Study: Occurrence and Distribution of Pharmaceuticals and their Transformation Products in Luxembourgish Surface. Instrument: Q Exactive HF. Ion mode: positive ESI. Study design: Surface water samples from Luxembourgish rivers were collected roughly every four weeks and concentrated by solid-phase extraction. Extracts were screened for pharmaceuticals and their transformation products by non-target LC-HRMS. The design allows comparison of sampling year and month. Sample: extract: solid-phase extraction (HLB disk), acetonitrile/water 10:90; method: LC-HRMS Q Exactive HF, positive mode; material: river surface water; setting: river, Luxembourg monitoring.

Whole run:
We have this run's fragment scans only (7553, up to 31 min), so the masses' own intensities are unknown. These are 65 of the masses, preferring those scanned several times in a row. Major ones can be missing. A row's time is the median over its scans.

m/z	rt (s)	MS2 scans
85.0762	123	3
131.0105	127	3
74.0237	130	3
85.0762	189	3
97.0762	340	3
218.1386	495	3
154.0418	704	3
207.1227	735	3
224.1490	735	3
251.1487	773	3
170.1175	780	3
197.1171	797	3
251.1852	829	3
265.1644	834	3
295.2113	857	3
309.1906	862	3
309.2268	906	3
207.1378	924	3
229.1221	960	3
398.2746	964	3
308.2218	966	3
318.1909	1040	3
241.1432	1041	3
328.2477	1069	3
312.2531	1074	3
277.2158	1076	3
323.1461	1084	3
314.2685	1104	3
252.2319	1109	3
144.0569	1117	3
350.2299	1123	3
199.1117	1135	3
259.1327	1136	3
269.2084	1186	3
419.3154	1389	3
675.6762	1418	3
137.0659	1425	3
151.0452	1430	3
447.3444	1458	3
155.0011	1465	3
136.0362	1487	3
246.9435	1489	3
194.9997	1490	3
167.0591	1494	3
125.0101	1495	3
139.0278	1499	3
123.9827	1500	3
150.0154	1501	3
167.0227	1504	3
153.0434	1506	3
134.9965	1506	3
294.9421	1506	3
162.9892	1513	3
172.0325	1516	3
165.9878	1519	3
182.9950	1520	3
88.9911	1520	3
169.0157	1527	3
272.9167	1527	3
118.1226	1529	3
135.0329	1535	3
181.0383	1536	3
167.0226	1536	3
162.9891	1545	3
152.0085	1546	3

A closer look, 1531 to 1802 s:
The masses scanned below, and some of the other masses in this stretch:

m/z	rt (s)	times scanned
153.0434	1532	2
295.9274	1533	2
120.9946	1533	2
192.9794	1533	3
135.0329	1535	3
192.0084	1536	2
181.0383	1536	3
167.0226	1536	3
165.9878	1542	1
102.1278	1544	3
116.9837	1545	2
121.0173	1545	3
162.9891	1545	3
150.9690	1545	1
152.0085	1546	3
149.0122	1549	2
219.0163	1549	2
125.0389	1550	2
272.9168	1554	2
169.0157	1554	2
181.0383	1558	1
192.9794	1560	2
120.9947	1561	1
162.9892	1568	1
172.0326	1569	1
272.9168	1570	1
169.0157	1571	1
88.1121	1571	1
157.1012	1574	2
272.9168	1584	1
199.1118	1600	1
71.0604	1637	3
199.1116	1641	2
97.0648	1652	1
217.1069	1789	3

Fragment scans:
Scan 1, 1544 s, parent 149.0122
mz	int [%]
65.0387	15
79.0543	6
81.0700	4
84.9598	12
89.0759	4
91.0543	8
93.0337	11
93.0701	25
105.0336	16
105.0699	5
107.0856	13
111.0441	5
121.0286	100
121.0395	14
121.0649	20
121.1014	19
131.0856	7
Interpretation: Likely inorganic or metal-containing ion. A better scan would help confirm this. (p = 0.78)

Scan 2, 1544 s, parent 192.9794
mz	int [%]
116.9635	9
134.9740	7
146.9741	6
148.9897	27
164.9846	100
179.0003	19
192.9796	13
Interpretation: Likely iron adduct ion: FeC4H9O5+. (p = 0.92)

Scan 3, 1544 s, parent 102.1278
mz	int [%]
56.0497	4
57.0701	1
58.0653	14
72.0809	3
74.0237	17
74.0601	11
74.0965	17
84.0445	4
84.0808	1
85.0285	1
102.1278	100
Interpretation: Likely formula C6H15N ([M+H]+, ion C6H16N+).

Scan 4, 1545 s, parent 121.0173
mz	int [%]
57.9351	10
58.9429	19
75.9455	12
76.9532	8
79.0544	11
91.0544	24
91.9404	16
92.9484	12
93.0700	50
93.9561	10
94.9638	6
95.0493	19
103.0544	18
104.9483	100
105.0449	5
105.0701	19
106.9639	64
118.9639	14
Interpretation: Likely inorganic or metal-containing ion. A better scan would help confirm this. (p = 0.78)

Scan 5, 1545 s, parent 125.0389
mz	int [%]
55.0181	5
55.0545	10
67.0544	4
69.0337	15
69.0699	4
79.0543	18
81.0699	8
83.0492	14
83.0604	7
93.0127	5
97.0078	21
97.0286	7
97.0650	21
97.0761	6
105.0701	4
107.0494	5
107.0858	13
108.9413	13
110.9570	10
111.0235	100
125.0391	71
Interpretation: Losses from the precursor: C2H4 to 97.0078.

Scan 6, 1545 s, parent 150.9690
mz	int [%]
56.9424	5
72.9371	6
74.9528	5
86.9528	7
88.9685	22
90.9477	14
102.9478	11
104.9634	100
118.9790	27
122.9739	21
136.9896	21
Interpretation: Likely inorganic or metal-containing ion. (p = 0.80)

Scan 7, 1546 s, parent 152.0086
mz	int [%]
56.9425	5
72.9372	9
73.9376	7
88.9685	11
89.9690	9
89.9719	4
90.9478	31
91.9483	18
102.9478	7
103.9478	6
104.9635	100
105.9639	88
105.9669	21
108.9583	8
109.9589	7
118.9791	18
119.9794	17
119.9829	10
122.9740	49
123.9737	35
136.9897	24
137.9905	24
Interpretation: Likely inorganic or metal-containing ion. (p = 0.80)

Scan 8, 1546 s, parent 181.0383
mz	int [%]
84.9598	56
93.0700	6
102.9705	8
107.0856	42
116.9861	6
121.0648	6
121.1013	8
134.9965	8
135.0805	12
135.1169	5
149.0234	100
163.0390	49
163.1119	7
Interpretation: Likely calcium adduct ion: CaC4H13O5+. (p = 0.87)

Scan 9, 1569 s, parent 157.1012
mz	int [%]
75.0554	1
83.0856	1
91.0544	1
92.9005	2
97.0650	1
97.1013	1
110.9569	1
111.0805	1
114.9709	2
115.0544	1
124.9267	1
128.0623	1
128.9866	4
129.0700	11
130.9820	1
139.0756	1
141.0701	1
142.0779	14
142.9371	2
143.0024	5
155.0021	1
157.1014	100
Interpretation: Ion formula probably C12H13+. This spectrum alone may not be enough to confirm it. (p = 0.84).
Fragment ions: 157.1014: C12H13+ precursor | 142.0779: C11H10+• | 141.0701: C11H9+ (loss of CH4) | 129.0700: C10H9+ (loss of C2H4) | 115.0544: C9H7+ (loss of C3H6) | 91.0544: C7H7+ (loss of C5H6)

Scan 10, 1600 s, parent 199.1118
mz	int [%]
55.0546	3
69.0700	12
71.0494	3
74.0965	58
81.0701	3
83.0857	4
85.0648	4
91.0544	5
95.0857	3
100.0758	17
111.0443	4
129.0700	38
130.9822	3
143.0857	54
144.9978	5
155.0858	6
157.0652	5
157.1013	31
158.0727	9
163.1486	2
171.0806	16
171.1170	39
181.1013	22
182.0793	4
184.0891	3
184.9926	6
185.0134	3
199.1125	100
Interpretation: Composition C14H15O+; not identified further. (p = 1.00).
Fragment ions: 199.1125: C14H15O+ precursor | 181.1013: C14H13+ (loss of H2O) | 171.1170: C13H15+ (loss of CO) | 171.0806: C12H11O+ (loss of C2H4) | 158.0727: C11H10O+• | 157.1013: C12H13+ (loss of C2H2O) | 157.0652: C11H9O+ (loss of C3H6) | 155.0858: C12H11+ (loss of C2H4O) | 143.0857: C11H11+ (loss of C3H4O) | 129.0700: C10H9+ (loss of C4H6O) | 95.0857: C7H11+ (loss of C7H4O) | 91.0544: C7H7+ (loss of C7H8O) | 85.0648: C5H9O+ (loss of C9H6) | 83.0857: C6H11+ (loss of C8H4O) | 81.0701: C6H9+ (loss of C8H6O) | 71.0494: C4H7O+ (loss of C10H8) | 69.0700: C5H9+ (loss of C9H6O) | 55.0546: C4H7+ (loss of C10H8O)

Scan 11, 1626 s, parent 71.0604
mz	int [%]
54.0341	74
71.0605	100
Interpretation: Tentatively Aminopropionitrile, N#CCCN or a related isomer (C3H6N2, [M+H]+). (p = 0.51). Class: Organonitrogen compounds.
Ranked candidates for C3H6N2 [M+H]+: Aminopropionitrile, N#CCCN (0.47) | something else (0.53)
Fragment ions: 71.0605: C3H7N2+ precursor | 54.0341: C3H4N+ (loss of NH3)

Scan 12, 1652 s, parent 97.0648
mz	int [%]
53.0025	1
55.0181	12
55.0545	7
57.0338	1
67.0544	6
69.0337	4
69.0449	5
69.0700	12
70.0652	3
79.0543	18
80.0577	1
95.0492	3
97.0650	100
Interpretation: Losses from the precursor: H2O to 79.0543, CO to 69.0700, C2H2O to 55.0545, C3H6 to 55.0181. Small ions: 95.0492 C6H7O+, 79.0543 C6H7+, 69.0700 C5H9+, 69.0449 C3H5N2+, 69.0337 C4H5O+, 67.0544 C5H7+, 55.0545 C4H7+, 55.0181 C3H3O+.

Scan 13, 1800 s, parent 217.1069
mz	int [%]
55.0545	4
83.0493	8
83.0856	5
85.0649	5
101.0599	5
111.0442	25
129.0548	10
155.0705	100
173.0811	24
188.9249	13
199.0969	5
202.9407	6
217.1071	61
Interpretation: Likely formula C10H16O5 ([M+H]+, ion C10H17O5+). (p = 0.81).
Ranked candidates: Lactone G (AA-DEG), O=C1CCCCC(=O)OCCOCCO1 as [M+H]+ (0.21) | bis(2-hydroxyethyl) hexanedioate, O=C(CCCCC(=O)OCCO)OCCO as [M+H-H2O]+ (0.06) | something else (0.73)
Fragment ions: 217.1071: C10H17O5+ precursor | 199.0969: C10H15O4+ (loss of H2O) | 173.0811: C8H13O4+ (loss of C2H4O) | 155.0705: C8H11O3+ (loss of C2H6O2) | 129.0548: C6H9O3+ (loss of C4H8O2) | 111.0442: C6H7O2+ (loss of C4H10O3) | 101.0599: C5H9O2+ (loss of C5H8O3) | 85.0649: C5H9O+ (loss of C5H8O4) | 83.0856: C6H11+ (loss of C4H6O5) | 83.0493: C5H7O+ (loss of C5H10O4) | 55.0545: C4H7+ (loss of C6H10O5)

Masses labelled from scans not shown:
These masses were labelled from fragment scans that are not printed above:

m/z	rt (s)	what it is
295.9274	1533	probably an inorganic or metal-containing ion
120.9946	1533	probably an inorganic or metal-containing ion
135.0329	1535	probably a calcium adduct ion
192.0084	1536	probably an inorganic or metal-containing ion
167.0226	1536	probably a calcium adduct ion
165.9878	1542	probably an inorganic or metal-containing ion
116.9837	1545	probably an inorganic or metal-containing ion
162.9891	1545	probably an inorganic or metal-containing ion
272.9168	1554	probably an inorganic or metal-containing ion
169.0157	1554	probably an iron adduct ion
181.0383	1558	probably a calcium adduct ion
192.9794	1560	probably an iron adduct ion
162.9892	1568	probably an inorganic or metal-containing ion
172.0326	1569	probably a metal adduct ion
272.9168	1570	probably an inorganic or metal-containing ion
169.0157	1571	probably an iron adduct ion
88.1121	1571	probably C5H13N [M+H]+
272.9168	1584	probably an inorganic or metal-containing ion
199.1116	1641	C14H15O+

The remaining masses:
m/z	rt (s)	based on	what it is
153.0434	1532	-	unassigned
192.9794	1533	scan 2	probably an iron adduct ion
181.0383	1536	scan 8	probably a calcium adduct ion
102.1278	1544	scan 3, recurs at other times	probably C6H15N [M+H]+ (perhaps background, or a peak's tail)
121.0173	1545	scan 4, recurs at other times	probably an inorganic or metal-containing ion (perhaps background, or a peak's tail)
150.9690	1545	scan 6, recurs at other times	probably an inorganic or metal-containing ion (perhaps background, or a peak's tail)
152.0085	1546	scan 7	probably an inorganic or metal-containing ion
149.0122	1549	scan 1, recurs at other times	probably an inorganic or metal-containing ion (perhaps background, or a peak's tail)
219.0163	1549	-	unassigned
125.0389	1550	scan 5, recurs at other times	unassigned (perhaps background, or a peak's tail)
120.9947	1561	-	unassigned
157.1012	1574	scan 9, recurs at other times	tentatively C12H13+ (perhaps background, or a peak's tail)
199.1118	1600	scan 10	C14H15O+
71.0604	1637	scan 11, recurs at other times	tentatively Aminopropionitrile or an isomer, C3H6N2 [M+H]+ (perhaps background, or a peak's tail)
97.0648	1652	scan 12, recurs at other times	unassigned (perhaps background, or a peak's tail)
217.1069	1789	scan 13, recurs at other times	probably C10H16O5 [M+H]+ (perhaps background, or a peak's tail)